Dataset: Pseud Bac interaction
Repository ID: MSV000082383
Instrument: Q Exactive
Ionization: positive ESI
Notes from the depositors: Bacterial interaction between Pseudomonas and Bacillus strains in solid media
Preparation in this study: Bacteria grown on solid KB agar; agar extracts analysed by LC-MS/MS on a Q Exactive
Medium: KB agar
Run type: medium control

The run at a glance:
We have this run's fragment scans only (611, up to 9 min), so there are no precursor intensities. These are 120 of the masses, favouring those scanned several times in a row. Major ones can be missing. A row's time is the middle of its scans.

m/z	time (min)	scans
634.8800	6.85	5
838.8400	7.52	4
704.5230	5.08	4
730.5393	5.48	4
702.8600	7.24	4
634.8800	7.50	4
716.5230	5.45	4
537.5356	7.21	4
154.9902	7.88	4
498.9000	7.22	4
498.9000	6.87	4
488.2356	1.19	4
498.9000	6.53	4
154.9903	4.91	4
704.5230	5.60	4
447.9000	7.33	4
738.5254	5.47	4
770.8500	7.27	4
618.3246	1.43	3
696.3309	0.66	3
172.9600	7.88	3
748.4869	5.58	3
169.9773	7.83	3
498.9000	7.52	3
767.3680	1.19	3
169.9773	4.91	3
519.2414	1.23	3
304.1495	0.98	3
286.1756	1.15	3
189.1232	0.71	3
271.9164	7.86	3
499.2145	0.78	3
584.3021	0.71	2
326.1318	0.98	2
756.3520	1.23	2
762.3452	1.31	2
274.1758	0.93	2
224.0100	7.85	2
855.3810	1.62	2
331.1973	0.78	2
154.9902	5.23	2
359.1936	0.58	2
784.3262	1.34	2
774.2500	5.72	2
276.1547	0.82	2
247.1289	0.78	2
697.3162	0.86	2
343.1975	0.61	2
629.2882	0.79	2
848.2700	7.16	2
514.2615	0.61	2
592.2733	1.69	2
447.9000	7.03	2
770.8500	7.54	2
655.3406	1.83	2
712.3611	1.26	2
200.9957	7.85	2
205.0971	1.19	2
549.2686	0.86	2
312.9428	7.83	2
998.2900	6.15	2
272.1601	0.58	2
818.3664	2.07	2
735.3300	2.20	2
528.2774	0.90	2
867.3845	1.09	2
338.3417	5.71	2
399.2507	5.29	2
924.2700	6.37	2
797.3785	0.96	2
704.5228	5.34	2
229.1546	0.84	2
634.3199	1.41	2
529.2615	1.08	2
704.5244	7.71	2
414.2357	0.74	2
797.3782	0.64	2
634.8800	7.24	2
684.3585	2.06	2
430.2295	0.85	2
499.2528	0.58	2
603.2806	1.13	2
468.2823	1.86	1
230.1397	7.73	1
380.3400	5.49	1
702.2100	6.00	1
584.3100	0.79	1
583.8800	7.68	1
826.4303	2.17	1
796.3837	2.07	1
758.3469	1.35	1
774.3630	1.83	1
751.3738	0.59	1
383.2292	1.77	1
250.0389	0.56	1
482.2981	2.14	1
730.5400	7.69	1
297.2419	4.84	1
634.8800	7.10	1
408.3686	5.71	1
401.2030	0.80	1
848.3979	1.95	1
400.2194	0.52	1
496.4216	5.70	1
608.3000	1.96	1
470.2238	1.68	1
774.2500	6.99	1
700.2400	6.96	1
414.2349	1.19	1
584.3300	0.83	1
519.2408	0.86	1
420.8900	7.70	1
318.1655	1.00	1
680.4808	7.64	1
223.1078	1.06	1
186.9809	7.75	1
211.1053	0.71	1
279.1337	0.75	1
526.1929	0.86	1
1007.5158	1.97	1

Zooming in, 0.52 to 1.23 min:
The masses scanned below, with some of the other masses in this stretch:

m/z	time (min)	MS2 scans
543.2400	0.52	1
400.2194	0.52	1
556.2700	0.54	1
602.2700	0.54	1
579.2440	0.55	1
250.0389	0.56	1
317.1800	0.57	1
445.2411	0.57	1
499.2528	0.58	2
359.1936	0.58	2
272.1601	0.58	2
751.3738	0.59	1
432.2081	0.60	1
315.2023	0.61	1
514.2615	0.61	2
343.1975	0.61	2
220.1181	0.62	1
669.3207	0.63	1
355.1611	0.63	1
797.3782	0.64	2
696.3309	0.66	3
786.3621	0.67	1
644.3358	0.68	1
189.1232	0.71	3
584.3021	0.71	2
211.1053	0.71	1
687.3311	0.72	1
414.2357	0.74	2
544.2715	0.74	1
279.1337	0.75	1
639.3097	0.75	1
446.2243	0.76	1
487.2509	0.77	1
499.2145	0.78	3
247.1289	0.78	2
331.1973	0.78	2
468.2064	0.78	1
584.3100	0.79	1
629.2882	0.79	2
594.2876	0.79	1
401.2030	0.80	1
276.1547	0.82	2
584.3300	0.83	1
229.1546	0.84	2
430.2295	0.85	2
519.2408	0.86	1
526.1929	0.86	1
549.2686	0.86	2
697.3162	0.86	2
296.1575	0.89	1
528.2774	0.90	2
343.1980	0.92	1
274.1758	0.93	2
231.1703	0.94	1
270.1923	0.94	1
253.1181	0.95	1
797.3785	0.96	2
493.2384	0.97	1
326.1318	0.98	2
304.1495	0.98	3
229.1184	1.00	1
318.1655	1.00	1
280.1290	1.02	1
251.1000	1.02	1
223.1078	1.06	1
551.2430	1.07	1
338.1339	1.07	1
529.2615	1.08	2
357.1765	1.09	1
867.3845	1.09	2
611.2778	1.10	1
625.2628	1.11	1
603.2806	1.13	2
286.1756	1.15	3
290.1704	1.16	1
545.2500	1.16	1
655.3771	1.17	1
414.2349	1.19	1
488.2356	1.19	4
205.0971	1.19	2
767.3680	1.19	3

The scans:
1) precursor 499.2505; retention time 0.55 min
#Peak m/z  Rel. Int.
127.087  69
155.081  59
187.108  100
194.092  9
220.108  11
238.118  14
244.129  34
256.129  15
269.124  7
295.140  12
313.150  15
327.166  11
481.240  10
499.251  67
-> Likely formula C21H34N6O8 ([M+H]+, ion C21H35N6O8+). Likely class: Polypeptides.
Ranked candidates for C21H34N6O8 [M+H]+: CC(NC(=O)C1CCCN1C(=O)CNC(=O)C(NC(=O)C1CCCN1C(=O)CN)C(C)O)C(=O)O (in silico) (0.18); none of these (0.82)
Annotated peaks: m/z 127.087 C6H11N2O+; m/z 155.081 C7H11N2O2+; m/z 187.108 C8H15N2O3+; m/z 194.092 C9H12N3O2+; m/z 220.108 C11H14N3O2+; m/z 238.118 C11H16N3O3+; m/z 244.129 C10H18N3O4+; m/z 256.129 C11H18N3O4+; m/z 313.150 C13H21N4O5+ (loss of C8H14N2O3); m/z 327.166 C14H23N4O5+ (loss of C7H12N2O3); m/z 481.240 C21H33N6O7+ (loss of H2O); m/z 499.251 precursor

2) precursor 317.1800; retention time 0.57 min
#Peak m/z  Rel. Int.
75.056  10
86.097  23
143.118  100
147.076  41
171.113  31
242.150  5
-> Likely formula C13H24N4O5 ([M+H]+, ion C13H25N4O5+). Likely class: Polypeptides.
Annotated peaks: m/z 75.056 C2H7N2O+; m/z 86.097 C5H12N+; m/z 143.118 C7H15N2O+ (loss of C6H10N2O4); m/z 147.076 C5H11N2O3+ (loss of C8H14N2O2); m/z 171.113 C8H15N2O2+ (loss of C5H10N2O3); m/z 242.150 C11H20N3O3+ (loss of C2H5NO2)

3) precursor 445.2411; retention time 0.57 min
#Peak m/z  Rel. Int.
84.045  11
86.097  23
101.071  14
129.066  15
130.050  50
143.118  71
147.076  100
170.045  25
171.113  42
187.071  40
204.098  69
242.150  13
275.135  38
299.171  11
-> Likely formula C18H32N6O7 ([M+H]+, ion C18H33N6O7+).
Ranked candidates for C18H32N6O7 [M+H]+: CCC(C)C(NC(=O)CN)C(=O)NC(C)C(=O)NCC(=O)NC(CCC(N)=O)C(=O)O (0.09); CC(C)CC(NC(=O)CN)C(=O)NC(C)C(=O)NCC(=O)NC(CCC(N)=O)C(=O)O (in silico) (0.03); none of these (0.88)
Annotated peaks: m/z 84.045 C4H6NO+; m/z 86.097 C5H12N+; m/z 101.071 C4H9N2O+; m/z 129.066 C5H9N2O2+; m/z 130.050 C5H8NO3+; m/z 143.118 C7H15N2O+; m/z 147.076 C5H11N2O3+; m/z 170.045 C7H8NO4+; m/z 171.113 C8H15N2O2+; m/z 187.071 C7H11N2O4+; m/z 204.098 C7H14N3O4+; m/z 242.150 C11H20N3O3+; m/z 275.135 C10H19N4O5+ (loss of C8H14N2O2); m/z 299.171 C13H23N4O4+ (loss of C5H10N2O3)

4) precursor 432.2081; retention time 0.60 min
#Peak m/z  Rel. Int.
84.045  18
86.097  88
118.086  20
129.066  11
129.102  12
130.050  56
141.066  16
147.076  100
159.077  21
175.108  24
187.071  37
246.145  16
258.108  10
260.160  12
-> Likely formula C17H29N5O8 ([M+H]+, ion C17H30N5O8+).
Annotated peaks: m/z 84.045 C4H6NO+; m/z 86.097 C5H12N+; m/z 118.086 C5H12NO2+; m/z 129.066 C5H9N2O2+; m/z 129.102 C6H13N2O+; m/z 130.050 C5H8NO3+; m/z 141.066 C6H9N2O2+; m/z 147.076 C5H11N2O3+; m/z 159.077 C6H11N2O3+; m/z 175.108 C7H15N2O3+; m/z 187.071 C7H11N2O4+; m/z 246.145 C10H20N3O4+ (loss of C7H10N2O4); m/z 258.108 C10H16N3O5+ (loss of C7H14N2O3); m/z 260.160 C11H22N3O4+ (loss of C6H8N2O4)

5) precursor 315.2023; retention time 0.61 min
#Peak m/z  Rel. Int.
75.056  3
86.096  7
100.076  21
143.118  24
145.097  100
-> Likely formula C14H26N4O4 ([M+H]+, ion C14H27N4O4+). Likely class: Carboxylic acids and derivatives.
Annotated peaks: m/z 86.096 C5H12N+; m/z 100.076 C5H10NO+; m/z 143.118 C7H15N2O+ (loss of C7H12N2O3); m/z 145.097 C6H13N2O2+ (loss of C8H14N2O2)

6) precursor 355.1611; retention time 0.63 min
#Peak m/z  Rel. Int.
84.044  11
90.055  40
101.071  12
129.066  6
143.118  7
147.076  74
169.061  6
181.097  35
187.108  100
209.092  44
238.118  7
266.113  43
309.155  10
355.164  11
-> Likely formula C15H22N4O6 ([M+H]+, ion C15H23N4O6+). Likely class: Polypeptides.
Ranked candidates: CC(NC(=O)C1CCCN1C(=O)CNC(=O)C1CCC(=O)N1)C(=O)O as [M+H]+ (in silico) (0.17); CC(NC(=O)C1CCCN1C(=O)CNC(=O)C(N)CCC(=O)O)C(=O)O as [M+H-H2O]+ (in silico) (0.03); none of these (0.80)
Annotated peaks: m/z 84.044 C4H6NO+; m/z 90.055 C3H8NO2+; m/z 101.071 C4H9N2O+; m/z 129.066 C5H9N2O2+; m/z 143.118 C7H15N2O+; m/z 147.076 C5H11N2O3+; m/z 169.061 C7H9N2O3+ (loss of C8H14N2O3); m/z 181.097 C9H13N2O2+ (loss of C6H10N2O4); m/z 187.108 C8H15N2O3+ (loss of C7H8N2O3); m/z 209.092 C10H13N2O3+ (loss of C5H10N2O3); m/z 238.118 C11H16N3O3+ (loss of C4H7NO3); m/z 266.113 C12H16N3O4+ (loss of C3H7NO2); m/z 309.155 C14H21N4O4+ (loss of CH2O2); m/z 355.164 precursor

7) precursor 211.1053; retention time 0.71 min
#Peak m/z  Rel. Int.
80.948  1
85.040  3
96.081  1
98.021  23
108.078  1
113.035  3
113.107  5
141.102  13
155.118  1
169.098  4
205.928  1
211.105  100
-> Likely formula C8H16N2O3 ([M+Na]+, ion C8H16N2NaO3+). Likely class: Carboxylic acids and derivatives.
Ranked candidates for C8H16N2O3 [M+Na]+: Gly-Leu, CC(C)CC(NC(=O)CN)C(=O)O (0.06); isoleucylglycine, CCC(C)C(N)C(=O)NCC(=O)O (0.04); none of these (0.90)
Annotated peaks: m/z 85.040 C3H5N2O+ (loss of C5H11NaO2); m/z 96.081 C6H10N+ (loss of C2H6NNaO3); m/z 98.021 C2H5NNaO2+ (loss of C6H11NO); m/z 113.035 C4H5N2O2+; m/z 113.107 C6H13N2+ (loss of C2H3NaO3); m/z 141.102 C7H13N2O+ (loss of CH3NaO2); m/z 169.098 C8H13N2O2+; m/z 211.105 precursor

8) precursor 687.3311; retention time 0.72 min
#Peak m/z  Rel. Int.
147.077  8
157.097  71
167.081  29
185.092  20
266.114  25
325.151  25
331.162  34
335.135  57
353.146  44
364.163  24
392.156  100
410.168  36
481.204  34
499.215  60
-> Small ions: 167.081 C8H11N2O2+, 157.097 C7H13N2O2+, 147.077 C5H11N2O3+.

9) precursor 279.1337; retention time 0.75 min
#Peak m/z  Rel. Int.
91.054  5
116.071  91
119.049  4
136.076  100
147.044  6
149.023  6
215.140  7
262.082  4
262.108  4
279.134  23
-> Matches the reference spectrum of tyrosyl-proline. Formula C14H18N2O4, ion [M+H]+, structure NC(Cc1ccc(O)cc1)C(=O)N1CCCC1C(=O)O. Stereochemistry is not determined. Compound class: Organic acids and derivatives / Carboxylic acids and derivatives.
Annotated peaks: m/z 91.054 C7H7+ benzyl/tropylium; m/z 116.071 C5H10NO2+ from *N1CCCC1C(=O)O; m/z 119.049 C8H7O+ (loss of C6H12N2O3); m/z 136.076 C8H10NO+ tyrosine immonium; m/z 147.044 C9H7O2+ (loss of C5H12N2O2); m/z 262.108 C14H16NO4+ (loss of NH3); m/z 279.134 precursor

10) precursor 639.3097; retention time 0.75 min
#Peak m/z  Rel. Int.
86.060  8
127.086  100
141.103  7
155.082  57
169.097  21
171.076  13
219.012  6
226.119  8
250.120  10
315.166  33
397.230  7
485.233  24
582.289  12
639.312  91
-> Likely formula C27H42N8O10 ([M+H]+, ion C27H43N8O10+). Likely class: Polypeptides.
Ranked candidates for C27H42N8O10 [M+H]+: CC(NC(=O)CNC(=O)C(C)NC(=O)C1CCCN1C(=O)CNC(=O)C1CC(O)CN1C(=O)C1CCCN1C(=O)CN)C(=O)O (in silico) (0.15); none of these (0.85)
Annotated peaks: m/z 86.060 C4H8NO+; m/z 127.086 C6H11N2O+; m/z 141.103 C7H13N2O+; m/z 155.082 C7H11N2O2+; m/z 169.097 C8H13N2O2+; m/z 171.076 C7H11N2O3+; m/z 226.119 C10H16N3O3+; m/z 582.289 C25H40N7O9+ (loss of C2H3NO); m/z 639.312 precursor

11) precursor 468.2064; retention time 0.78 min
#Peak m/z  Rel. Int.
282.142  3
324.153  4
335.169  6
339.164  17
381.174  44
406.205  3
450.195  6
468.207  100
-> Likely formula C18H31N5O8 ([M+Na]+, ion C18H31N5NaO8+). Another ion of the same compound would help confirm this.
Annotated peaks: m/z 324.153 C13H23N3NaO5+ (loss of C5H8N2O3); m/z 339.164 C13H24N4NaO5+ (loss of C5H7NO3); m/z 381.174 C15H26N4NaO6+ (loss of C3H5NO2); m/z 406.205 C17H29N5NaO5+ (loss of CH2O3); m/z 450.195 C18H29N5NaO7+ (loss of H2O); m/z 468.207 precursor

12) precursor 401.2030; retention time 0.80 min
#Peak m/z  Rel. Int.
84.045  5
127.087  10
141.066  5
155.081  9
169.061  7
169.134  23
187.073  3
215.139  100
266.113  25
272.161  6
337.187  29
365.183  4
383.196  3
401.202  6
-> Likely formula C17H28N4O7 ([M+H]+, ion C17H29N4O7+). Likely class: Polypeptides.
Ranked candidates for C17H28N4O7 [M+H]+: CC(C)C(NC(=O)C1CCCN1C(=O)CNC(=O)C(N)CCC(=O)O)C(=O)O (in silico) (0.22); none of these (0.78)
Annotated peaks: m/z 84.045 C4H6NO+; m/z 127.087 C6H11N2O+; m/z 141.066 C6H9N2O2+; m/z 155.081 C7H11N2O2+; m/z 169.061 C7H9N2O3+; m/z 169.134 C9H17N2O+; m/z 215.139 C10H19N2O3+ (loss of C7H10N2O4); m/z 266.113 C12H16N3O4+ (loss of C5H13NO3); m/z 272.161 C12H22N3O4+ (loss of C5H7NO3); m/z 337.187 C16H25N4O4+ (loss of CH2O2 + H2O); m/z 365.183 C17H25N4O5+ (loss of 2 H2O); m/z 401.202 precursor

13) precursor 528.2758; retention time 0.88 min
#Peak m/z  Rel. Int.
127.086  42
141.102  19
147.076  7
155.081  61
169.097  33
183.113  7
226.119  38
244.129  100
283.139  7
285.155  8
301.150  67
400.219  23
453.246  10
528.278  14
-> Likely formula C22H37N7O8 ([M+H]+, ion C22H38N7O8+).
Annotated peaks: m/z 127.086 C6H11N2O+; m/z 141.102 C7H13N2O+; m/z 147.076 C5H11N2O3+; m/z 155.081 C7H11N2O2+; m/z 169.097 C8H13N2O2+; m/z 183.113 C9H15N2O2+; m/z 226.119 C10H16N3O3+; m/z 244.129 C10H18N3O4+; m/z 301.150 C12H21N4O5+; m/z 400.219 C17H30N5O6+ (loss of C5H8N2O2); m/z 453.246 C20H33N6O6+ (loss of C2H5NO2); m/z 528.278 precursor

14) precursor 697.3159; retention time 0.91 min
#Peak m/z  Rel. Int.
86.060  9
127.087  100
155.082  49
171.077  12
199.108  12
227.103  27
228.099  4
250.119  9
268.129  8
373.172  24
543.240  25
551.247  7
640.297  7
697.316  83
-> Tentative composition C29H45N8O12+.
Ranked candidates for C29H44N8O12 [M+H]+: CC(NC(=O)CNC(=O)C(CCC(=O)O)NC(=O)C1CCCN1C(=O)CNC(=O)C1CC(O)CN1C(=O)C1CCCN1C(=O)CN)C(=O)O (in silico) (0.10); none of these (0.90)
Annotated peaks: m/z 86.060 C4H8NO+; m/z 127.087 C6H11N2O+; m/z 155.082 C7H11N2O2+; m/z 171.077 C7H11N2O3+; m/z 199.108 C9H15N2O3+; m/z 250.119 C12H16N3O3+; m/z 268.129 C12H18N3O4+; m/z 543.240 C22H35N6O10+ (loss of C7H10N2O2); m/z 640.297 C27H42N7O11+ (loss of C2H3NO); m/z 697.316 precursor

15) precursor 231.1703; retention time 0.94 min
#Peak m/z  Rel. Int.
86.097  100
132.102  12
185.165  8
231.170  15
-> Tentatively H-Ile-Val-OH, CCC(C)C(N)C(=O)NC(C(=O)O)C(C)C or a related isomer (C11H22N2O3, [M+H]+). Likely class: Carboxylic acids and derivatives.
Annotated peaks: m/z 86.097 C5H12N+ (loss of C6H11NO3); m/z 132.102 C6H14NO2+ (loss of C5H9NO); m/z 185.165 C10H21N2O+ (loss of CH2O2); m/z 231.170 precursor

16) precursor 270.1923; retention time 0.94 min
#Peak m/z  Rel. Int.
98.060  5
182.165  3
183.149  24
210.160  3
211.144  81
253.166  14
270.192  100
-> Tentatively cyclo(L-Leu-Arg), CC(C)CC1NC(=O)C(CCCNC(=N)N)NC1=O or a related isomer (C12H23N5O2, [M+H]+). Likely class: Carboxylic acids and derivatives.
Ranked candidates for C12H23N5O2 [M+H]+: cyclo(L-Leu-Arg), CC(C)CC1NC(=O)C(CCCNC(=N)N)NC1=O (0.36); CCC(C)C1NC(=O)C(CCCNC(=N)N)NC1=O (in silico) (0.08); none of these (0.56)
Annotated peaks: m/z 98.060 C5H8NO+ (loss of C7H16N4O); m/z 183.149 C10H19N2O+ (loss of C2H5N3O); m/z 211.144 C11H19N2O2+ (loss of CH5N3); m/z 253.166 C12H21N4O2+ (loss of NH3); m/z 270.192 precursor

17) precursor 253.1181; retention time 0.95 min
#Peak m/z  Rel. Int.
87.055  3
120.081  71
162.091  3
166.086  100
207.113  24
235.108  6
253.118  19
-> Level 3: C12H16N2O4 | [M+H]+ | Ser-phe or isomer | OC(=O)C(Cc1ccccc1)NC(=O)C(N)CO. Class: Carboxylic acids and derivatives.
Annotated peaks: m/z 87.055 C3H7N2O+ (loss of C9H10O3); m/z 120.081 C8H10N+ (loss of C4H7NO4); m/z 162.091 C10H12NO+ (loss of C2H5NO3); m/z 166.086 C9H12NO2+ (loss of C3H5NO2); m/z 207.113 C11H15N2O2+ (loss of CH2O2); m/z 235.108 C12H15N2O3+ (loss of H2O); m/z 253.118 precursor

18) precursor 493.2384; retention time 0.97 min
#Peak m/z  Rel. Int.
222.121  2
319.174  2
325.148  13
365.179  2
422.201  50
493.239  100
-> Tentative composition C20H34N6NaO7+.
Annotated peaks: m/z 325.148 C12H22N4NaO5+ (loss of C8H12N2O2); m/z 422.201 C17H29N5NaO6+ (loss of C3H5NO); m/z 493.239 precursor

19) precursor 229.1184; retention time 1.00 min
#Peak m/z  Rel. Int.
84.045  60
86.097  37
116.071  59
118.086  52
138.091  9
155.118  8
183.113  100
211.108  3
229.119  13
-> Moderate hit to Pyroglutamylvaline, CC(C)C(NC(=O)C1CCC(=O)N1)C(=O)O; C10H16N2O4 as [M+H]+. The formula is firmer than the structure. Class: Carboxylic acids and derivatives.
Annotated peaks: m/z 84.045 C4H6NO+ (loss of C6H11NO3); m/z 86.097 C5H12N+ (loss of C5H5NO4); m/z 116.071 C5H10NO2+ (loss of C5H7NO2); m/z 118.086 C5H12NO2+ (loss of C5H5NO2); m/z 138.091 C8H12NO+ (loss of C2H5NO3); m/z 155.118 C8H15N2O+ (loss of C2H2O3); m/z 183.113 C9H15N2O2+ (loss of CH2O2); m/z 211.108 C10H15N2O3+ (loss of H2O); m/z 229.119 precursor

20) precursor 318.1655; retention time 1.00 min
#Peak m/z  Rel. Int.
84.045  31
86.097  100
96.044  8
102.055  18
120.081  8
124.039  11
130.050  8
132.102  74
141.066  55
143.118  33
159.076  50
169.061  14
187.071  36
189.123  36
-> Likely formula C13H23N3O6 ([M+H]+, ion C13H24N3O6+).
Annotated peaks: m/z 84.045 C4H6NO+; m/z 86.097 C5H12N+; m/z 96.044 C5H6NO+; m/z 102.055 C4H8NO2+; m/z 120.081 C8H10N+ (loss of C5H14N2O6); m/z 124.039 C6H6NO2+ (loss of C7H18N2O4); m/z 130.050 C5H8NO3+ (loss of C8H16N2O3); m/z 132.102 C6H14NO2+ (loss of C7H10N2O4); m/z 141.066 C6H9N2O2+ (loss of C7H15NO4); m/z 143.118 C7H15N2O+ (loss of C6H9NO5); m/z 159.076 C6H11N2O3+ (loss of C7H13NO3); m/z 169.061 C7H9N2O3+ (loss of C6H15NO3); m/z 187.071 C7H11N2O4+ (loss of C6H13NO2); m/z 189.123 C8H17N2O3+ (loss of C5H7NO3)

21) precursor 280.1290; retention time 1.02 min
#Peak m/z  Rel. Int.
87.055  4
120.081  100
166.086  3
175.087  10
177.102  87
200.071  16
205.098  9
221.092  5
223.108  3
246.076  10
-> C13H17N3O4, [M+H]+: asparaginyl-phenylalanine or an isomer (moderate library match). NC(=O)CC(N)C(=O)NC(Cc1ccccc1)C(=O)O. Compound class: Organic acids and derivatives > Carboxylic acids and derivatives.
Annotated peaks: m/z 87.055 C3H7N2O+ (loss of C10H11NO3); m/z 120.081 C8H10N+ (loss of C5H8N2O4); m/z 166.086 C9H12NO2+ (loss of C4H6N2O2); m/z 175.087 C10H11N2O+ (loss of C3H7NO3); m/z 177.102 C10H13N2O+ (loss of C3H5NO3); m/z 200.071 C12H10NO2+; m/z 205.098 C11H13N2O2+ (loss of C2H5NO2); m/z 221.092 C11H13N2O3+ (loss of C2H5NO); m/z 223.108 C11H15N2O3+ (loss of C2H3NO)

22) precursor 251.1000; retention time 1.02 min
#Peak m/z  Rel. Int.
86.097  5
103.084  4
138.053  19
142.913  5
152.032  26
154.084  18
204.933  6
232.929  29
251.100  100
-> Elutes with scan 19, and together they fit one molecule, C10H16N2O4, as [M+H]+ there and [M+Na]+ here. The ion is then C10H16N2NaO4+.
Annotated peaks: m/z 86.097 C5H12N+ (loss of C5H4NNaO4); m/z 138.053 C5H9NNaO2+ (loss of C5H7NO2); m/z 152.032 C5H7NNaO3+ (loss of C5H9NO); m/z 154.084 C6H13NNaO2+ (loss of C4H3NO2); m/z 251.100 precursor

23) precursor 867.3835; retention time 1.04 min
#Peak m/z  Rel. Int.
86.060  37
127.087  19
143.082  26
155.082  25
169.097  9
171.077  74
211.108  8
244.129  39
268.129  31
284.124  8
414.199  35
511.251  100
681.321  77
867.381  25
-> Tentative composition C36H55N10O15+.
Annotated peaks: m/z 86.060 C4H8NO+; m/z 127.087 C6H11N2O+; m/z 143.082 C6H11N2O2+; m/z 155.082 C7H11N2O2+; m/z 169.097 C8H13N2O2+; m/z 171.077 C7H11N2O3+; m/z 211.108 C10H15N2O3+; m/z 244.129 C10H18N3O4+; m/z 268.129 C12H18N3O4+; m/z 867.381 precursor

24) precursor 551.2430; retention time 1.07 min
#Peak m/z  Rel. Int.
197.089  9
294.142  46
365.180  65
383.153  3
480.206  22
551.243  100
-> Tentative composition C22H36N6NaO9+.
Annotated peaks: m/z 197.089 C7H14N2NaO3+; m/z 480.206 C19H31N5NaO8+ (loss of C3H5NO); m/z 551.243 precursor

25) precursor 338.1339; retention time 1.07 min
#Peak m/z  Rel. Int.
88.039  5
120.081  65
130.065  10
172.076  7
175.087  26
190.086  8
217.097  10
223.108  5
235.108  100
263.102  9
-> Likely Asp-Phe-Gly, NC(CC(=O)O)C(=O)NC(Cc1ccccc1)C(=O)NCC(=O)O or a close isomer (C15H19N3O6, [M+H]+). Likely class: Polypeptides.
Annotated peaks: m/z 88.039 C3H6NO2+; m/z 120.081 C8H10N+; m/z 130.065 C9H8N+; m/z 172.076 C11H10NO+ (loss of C4H10N2O5); m/z 175.087 C10H11N2O+ (loss of C5H9NO5); m/z 190.086 C11H12NO2+ (loss of C4H8N2O4); m/z 217.097 C12H13N2O2+ (loss of C3H7NO4); m/z 223.108 C11H15N2O3+ (loss of C4H5NO3); m/z 235.108 C12H15N2O3+ (loss of C3H5NO3); m/z 263.102 C13H15N2O4+ (loss of C2H5NO2)

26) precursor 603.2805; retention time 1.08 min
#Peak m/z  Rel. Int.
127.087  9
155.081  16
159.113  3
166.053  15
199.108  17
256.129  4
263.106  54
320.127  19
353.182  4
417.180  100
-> Likely formula C25H42N6O9S ([M+H]+, ion C25H43N6O9S+). Likely class: Polypeptides.
Annotated peaks: m/z 127.087 C6H11N2O+; m/z 155.081 C7H11N2O2+; m/z 166.053 C5H12NO3S+; m/z 199.108 C9H15N2O3+; m/z 417.180 C17H29N4O6S+ (loss of C8H14N2O3)

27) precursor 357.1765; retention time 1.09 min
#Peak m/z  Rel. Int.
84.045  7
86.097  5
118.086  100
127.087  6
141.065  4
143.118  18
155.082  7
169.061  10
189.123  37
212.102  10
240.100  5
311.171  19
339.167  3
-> Likely formula C15H24N4O6 ([M+H]+, ion C15H25N4O6+).
Ranked candidates: CC(NC(=O)CNC(=O)C1CCC(=O)N1)C(=O)NC(C(=O)O)C(C)C as [M+H]+ (in silico) (0.15); CC(NC(=O)CNC(=O)C(N)CCC(=O)O)C(=O)NC(C(=O)O)C(C)C as [M+H-H2O]+ (in silico) (0.03); none of these (0.82)
Annotated peaks: m/z 84.045 C4H6NO+; m/z 86.097 C5H12N+; m/z 118.086 C5H12NO2+; m/z 127.087 C6H11N2O+; m/z 143.118 C7H15N2O+; m/z 155.082 C7H11N2O2+; m/z 169.061 C7H9N2O3+ (loss of C8H16N2O3); m/z 189.123 C8H17N2O3+ (loss of C7H8N2O3); m/z 212.102 C9H14N3O3+ (loss of C6H11NO3); m/z 311.171 C14H23N4O4+ (loss of CH2O2)

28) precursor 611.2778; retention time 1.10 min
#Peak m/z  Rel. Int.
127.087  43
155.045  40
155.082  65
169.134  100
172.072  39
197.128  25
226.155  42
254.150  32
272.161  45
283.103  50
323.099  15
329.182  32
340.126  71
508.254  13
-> Likely formula C25H38N8O10 ([M+H]+, ion C25H39N8O10+).
Annotated peaks: m/z 127.087 C6H11N2O+; m/z 155.045 C6H7N2O3+; m/z 155.082 C7H11N2O2+; m/z 169.134 C9H17N2O+; m/z 172.072 C6H10N3O3+; m/z 197.128 C10H17N2O2+; m/z 226.155 C11H20N3O2+; m/z 254.150 C12H20N3O3+; m/z 340.126 C13H18N5O6+

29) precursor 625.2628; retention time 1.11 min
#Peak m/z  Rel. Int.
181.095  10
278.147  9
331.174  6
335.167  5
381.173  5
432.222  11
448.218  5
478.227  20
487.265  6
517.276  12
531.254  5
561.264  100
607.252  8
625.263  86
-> Elutes with scan 26, and the two masses fit one molecule, C25H42N6O9S, as [M+H]+ there and [M+Na]+ here. So this ion is probably C25H42N6NaO9S+.
Annotated peaks: m/z 181.095 C7H14N2NaO2+; m/z 561.264 C24H38N6NaO8+ (loss of CH4OS); m/z 607.252 C25H40N6NaO8S+ (loss of H2O); m/z 625.263 precursor

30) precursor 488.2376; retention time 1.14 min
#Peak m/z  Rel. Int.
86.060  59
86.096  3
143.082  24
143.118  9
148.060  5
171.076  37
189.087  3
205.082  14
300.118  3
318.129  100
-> Tentatively CC(C)CC(NC(=O)CN)C(=O)N1CC(O)CC1C(=O)NCC(=O)NC(CCC(=O)O)C(=O)O or a related isomer (C20H33N5O9, [M+H]+). Likely class: Carboxylic acids and derivatives.
Ranked candidates for C20H33N5O9 [M+H]+: CC(C)CC(NC(=O)CN)C(=O)N1CC(O)CC1C(=O)NCC(=O)NC(CCC(=O)O)C(=O)O (0.41); CCC(C)C(NC(=O)CN)C(=O)N1CC(O)CC1C(=O)NCC(=O)NC(CCC(=O)O)C(=O)O (in silico) (0.04); none of these (0.55)
Annotated peaks: m/z 86.060 C4H8NO+; m/z 143.082 C6H11N2O2+; m/z 143.118 C7H15N2O+; m/z 148.060 C5H10NO4+; m/z 171.076 C7H11N2O3+; m/z 205.082 C7H13N2O5+; m/z 318.129 C12H20N3O7+ (loss of C8H14N2O2)

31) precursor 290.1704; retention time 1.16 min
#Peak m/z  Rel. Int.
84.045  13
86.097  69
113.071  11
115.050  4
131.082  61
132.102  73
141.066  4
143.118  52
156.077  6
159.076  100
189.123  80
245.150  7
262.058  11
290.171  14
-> Likely formula C12H23N3O5 ([M+H]+, ion C12H24N3O5+). Likely class: Carboxylic acids and derivatives.
Ranked candidates for C12H23N3O5 [M+H]+: Thr-Gly-Leu, CC(C)CC(NC(=O)CNC(=O)C(N)C(C)O)C(=O)O (0.06); Thr-Gly-Ile, CCC(C)C(NC(=O)CNC(=O)C(N)C(C)O)C(=O)O (0.04); none of these (0.90)
Annotated peaks: m/z 84.045 C4H6NO+; m/z 86.097 C5H12N+; m/z 113.071 C5H9N2O+ (loss of C7H15NO4); m/z 115.050 C4H7N2O2+ (loss of C8H17NO3); m/z 131.082 C5H11N2O2+ (loss of C7H13NO3); m/z 132.102 C6H14NO2+ (loss of C6H10N2O3); m/z 143.118 C7H15N2O+ (loss of C5H9NO4); m/z 156.077 C6H10N3O2+ (loss of C6H14O3); m/z 159.076 C6H11N2O3+ (loss of C6H13NO2); m/z 189.123 C8H17N2O3+ (loss of C4H7NO2); m/z 245.150 C11H21N2O4+ (loss of CH3NO); m/z 290.171 precursor

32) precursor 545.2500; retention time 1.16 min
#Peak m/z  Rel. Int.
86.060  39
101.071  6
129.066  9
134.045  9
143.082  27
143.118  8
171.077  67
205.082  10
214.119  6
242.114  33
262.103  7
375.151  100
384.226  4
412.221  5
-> Small ions: 171.077 C7H11N2O3+, 143.118 C7H15N2O+, 143.082 C6H11N2O2+, 129.066 C5H9N2O2+, 101.071 C4H9N2O+, 86.060 C4H8NO+.

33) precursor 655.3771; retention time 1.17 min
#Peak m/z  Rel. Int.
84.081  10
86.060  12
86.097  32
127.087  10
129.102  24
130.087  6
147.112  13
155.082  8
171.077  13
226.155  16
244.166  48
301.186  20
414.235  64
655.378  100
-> Likely formula C29H50N8O9 ([M+H]+, ion C29H51N8O9+).
Annotated peaks: m/z 84.081 C5H10N+; m/z 86.060 C4H8NO+; m/z 86.097 C5H12N+; m/z 127.087 C6H11N2O+; m/z 129.102 C6H13N2O+; m/z 130.087 C6H12NO2+; m/z 147.112 C6H15N2O2+; m/z 155.082 C7H11N2O2+; m/z 171.077 C7H11N2O3+; m/z 226.155 C11H20N3O2+; m/z 244.166 C11H22N3O3+; m/z 301.186 C13H25N4O4+; m/z 414.235 C18H32N5O6+; m/z 655.378 precursor

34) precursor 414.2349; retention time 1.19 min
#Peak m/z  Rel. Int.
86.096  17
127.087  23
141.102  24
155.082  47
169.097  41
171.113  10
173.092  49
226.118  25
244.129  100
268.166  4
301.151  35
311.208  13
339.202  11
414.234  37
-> Likely formula C18H31N5O6 ([M+H]+, ion C18H32N5O6+). Likely class: Polypeptides.
Annotated peaks: m/z 86.096 C5H12N+; m/z 127.087 C6H11N2O+; m/z 141.102 C7H13N2O+; m/z 155.082 C7H11N2O2+; m/z 169.097 C8H13N2O2+; m/z 171.113 C8H15N2O2+; m/z 173.092 C7H13N2O3+; m/z 226.118 C10H16N3O3+ (loss of C8H16N2O3); m/z 244.129 C10H18N3O4+ (loss of C8H14N2O2); m/z 268.166 C13H22N3O3+ (loss of C5H10N2O3); m/z 301.151 C12H21N4O5+ (loss of C6H11NO); m/z 311.208 C15H27N4O3+ (loss of C3H5NO3); m/z 339.202 C16H27N4O4+ (loss of C2H5NO2); m/z 414.234 precursor

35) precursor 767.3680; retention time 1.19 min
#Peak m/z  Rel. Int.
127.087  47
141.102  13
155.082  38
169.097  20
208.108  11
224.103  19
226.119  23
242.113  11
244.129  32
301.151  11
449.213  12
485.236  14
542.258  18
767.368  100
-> Likely formula C32H50N10O12 ([M+H]+, ion C32H51N10O12+).
Ranked candidates for C32H50N10O12 [M+H]+: CC(NC(=O)C1CCCN1C(=O)CN)C(=O)NCC(=O)N1CCCC1C(=O)NC(CO)C(=O)NCC(=O)N1CCCC1C(=O)NC(C)C(=O)NCC(=O)O (in silico) (0.12); none of these (0.88)
Annotated peaks: m/z 127.087 C6H11N2O+; m/z 141.102 C7H13N2O+; m/z 155.082 C7H11N2O2+; m/z 169.097 C8H13N2O2+; m/z 208.108 C10H14N3O2+; m/z 224.103 C10H14N3O3+; m/z 226.119 C10H16N3O3+; m/z 242.113 C10H16N3O4+; m/z 244.129 C10H18N3O4+; m/z 767.368 precursor

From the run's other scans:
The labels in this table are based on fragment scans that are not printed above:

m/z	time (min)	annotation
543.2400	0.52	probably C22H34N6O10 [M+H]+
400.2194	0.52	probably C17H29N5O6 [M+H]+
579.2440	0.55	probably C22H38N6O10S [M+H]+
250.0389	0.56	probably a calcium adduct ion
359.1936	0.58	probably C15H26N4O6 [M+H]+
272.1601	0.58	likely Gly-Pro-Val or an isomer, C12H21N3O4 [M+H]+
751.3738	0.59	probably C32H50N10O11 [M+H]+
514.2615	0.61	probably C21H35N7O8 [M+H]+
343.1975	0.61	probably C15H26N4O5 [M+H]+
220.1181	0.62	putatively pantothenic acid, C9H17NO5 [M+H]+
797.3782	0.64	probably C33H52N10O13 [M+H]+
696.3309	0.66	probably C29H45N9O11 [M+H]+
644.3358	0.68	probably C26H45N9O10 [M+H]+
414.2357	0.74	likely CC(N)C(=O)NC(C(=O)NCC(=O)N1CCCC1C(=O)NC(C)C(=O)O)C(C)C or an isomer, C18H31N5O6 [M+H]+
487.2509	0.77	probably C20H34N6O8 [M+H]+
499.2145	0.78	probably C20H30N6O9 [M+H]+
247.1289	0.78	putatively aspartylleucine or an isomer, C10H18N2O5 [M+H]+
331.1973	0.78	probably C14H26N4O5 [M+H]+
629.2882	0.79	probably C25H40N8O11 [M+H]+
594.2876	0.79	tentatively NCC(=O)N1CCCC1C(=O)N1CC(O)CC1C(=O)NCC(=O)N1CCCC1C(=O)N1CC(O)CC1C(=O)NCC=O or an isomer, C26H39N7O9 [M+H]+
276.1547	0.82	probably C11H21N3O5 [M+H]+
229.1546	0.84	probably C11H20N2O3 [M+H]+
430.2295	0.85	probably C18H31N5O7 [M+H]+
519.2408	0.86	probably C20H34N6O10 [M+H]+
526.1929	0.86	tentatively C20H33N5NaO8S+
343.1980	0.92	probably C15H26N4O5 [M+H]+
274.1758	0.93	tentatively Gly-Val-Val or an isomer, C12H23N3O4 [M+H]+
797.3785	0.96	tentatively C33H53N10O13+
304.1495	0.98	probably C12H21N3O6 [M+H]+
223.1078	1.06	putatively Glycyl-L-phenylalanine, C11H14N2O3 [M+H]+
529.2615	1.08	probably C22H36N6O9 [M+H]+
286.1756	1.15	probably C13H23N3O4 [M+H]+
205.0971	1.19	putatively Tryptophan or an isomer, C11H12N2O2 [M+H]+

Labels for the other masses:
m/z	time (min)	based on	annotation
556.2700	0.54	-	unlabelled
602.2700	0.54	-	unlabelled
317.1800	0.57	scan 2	probably C13H24N4O5 [M+H]+
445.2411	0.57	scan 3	probably C18H32N6O7 [M+H]+
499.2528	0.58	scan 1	probably C21H34N6O8 [M+H]+
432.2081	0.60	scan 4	probably C17H29N5O8 [M+H]+
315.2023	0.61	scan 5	probably C14H26N4O4 [M+H]+
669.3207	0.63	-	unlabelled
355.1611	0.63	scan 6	probably C15H22N4O6 [M+H]+
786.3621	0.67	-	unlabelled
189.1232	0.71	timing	probably [M+H]+ of the molecule that gives 211.1053 (C8H16N2O3)
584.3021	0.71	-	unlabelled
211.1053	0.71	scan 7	probably C8H16N2O3 [M+Na]+
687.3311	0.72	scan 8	unlabelled
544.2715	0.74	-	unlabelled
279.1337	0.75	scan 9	putatively tyrosyl-proline, C14H18N2O4 [M+H]+
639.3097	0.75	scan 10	probably C27H42N8O10 [M+H]+
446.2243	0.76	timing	probably [M+H]+ of the molecule that gives 468.2064 (C18H31N5O8)
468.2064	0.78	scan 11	probably C18H31N5O8 [M+Na]+
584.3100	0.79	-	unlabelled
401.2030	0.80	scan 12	probably C17H28N4O7 [M+H]+
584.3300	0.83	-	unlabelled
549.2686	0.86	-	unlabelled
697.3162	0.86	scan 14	tentatively C29H45N8O12+
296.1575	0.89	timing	probably [M+Na]+ of the molecule that gives 274.1758 (tentatively Gly-Val-Val or an isomer)
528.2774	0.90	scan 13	probably C22H37N7O8 [M+H]+
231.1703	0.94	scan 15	tentatively H-Ile-Val-OH or an isomer, C11H22N2O3 [M+H]+
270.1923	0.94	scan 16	tentatively cyclo(L-Leu-Arg) or an isomer, C12H23N5O2 [M+H]+
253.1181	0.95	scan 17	tentatively Ser-phe or an isomer, C12H16N2O4 [M+H]+
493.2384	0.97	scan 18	tentatively C20H34N6NaO7+
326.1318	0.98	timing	probably [M+Na]+ of the molecule that gives 304.1495 (C12H21N3O6)
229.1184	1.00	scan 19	tentatively Pyroglutamylvaline or an isomer, C10H16N2O4 [M+H]+
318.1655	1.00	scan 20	probably C13H23N3O6 [M+H]+
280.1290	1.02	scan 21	tentatively asparaginyl-phenylalanine or an isomer, C13H17N3O4 [M+H]+
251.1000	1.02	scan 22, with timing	probably [M+Na]+ of the molecule that gives 229.1184 (tentatively Pyroglutamylvaline or an isomer)
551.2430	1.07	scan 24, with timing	probably [M+Na]+ of the molecule that gives 529.2615 (C22H36N6O9)
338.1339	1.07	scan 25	likely Asp-Phe-Gly or an isomer, C15H19N3O6 [M+H]+
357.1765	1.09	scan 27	probably C15H24N4O6 [M+H]+
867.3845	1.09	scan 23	tentatively C36H55N10O15+
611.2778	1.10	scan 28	probably C25H38N8O10 [M+H]+
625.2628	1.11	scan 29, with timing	probably [M+Na]+ of the molecule that gives 603.2806 (C25H42N6O9S)
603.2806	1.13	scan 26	probably C25H42N6O9S [M+H]+
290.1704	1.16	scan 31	probably C12H23N3O5 [M+H]+
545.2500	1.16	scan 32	unlabelled
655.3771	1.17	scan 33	probably C29H50N8O9 [M+H]+
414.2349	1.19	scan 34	probably C18H31N5O6 [M+H]+
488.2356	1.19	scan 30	tentatively CC(C)CC(NC(=O)CN)C(=O)N1CC(O)CC1C(=O)NCC(=O)NC(CCC(=O)O)C(=O)O or an isomer, C20H33N5O9 [M+H]+
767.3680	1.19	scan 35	probably C32H50N10O12 [M+H]+

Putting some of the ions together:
- At 0.71 min, 2 masses probably come from one molecule, C8H16N2O3: 211.1053 [M+Na]+ and 189.1232 [M+H]+.
- At 0.78 min, 2 masses probably come from one molecule, C18H31N5O8: 468.2064 [M+Na]+ and 446.2243 [M+H]+.
- At 0.93 min, 2 masses probably come from one molecule, tentatively Gly-Val-Val or an isomer (C12H23N3O4): 274.1758 [M+H]+ and 296.1575 [M+Na]+.
- At 0.98 min, 2 masses probably come from one molecule, C12H21N3O6: 304.1495 [M+H]+ and 326.1318 [M+Na]+.
- At 1.00 min, 2 masses probably come from one molecule, tentatively Pyroglutamylvaline or an isomer (C10H16N2O4): 229.1184 [M+H]+ and 251.1000 [M+Na]+.
- At 1.08 min, 2 masses probably come from one molecule, C22H36N6O9: 529.2615 [M+H]+ and 551.2430 [M+Na]+.
- At 1.13 min, 2 masses probably come from one molecule, C25H42N6O9S: 603.2806 [M+H]+ and 625.2628 [M+Na]+.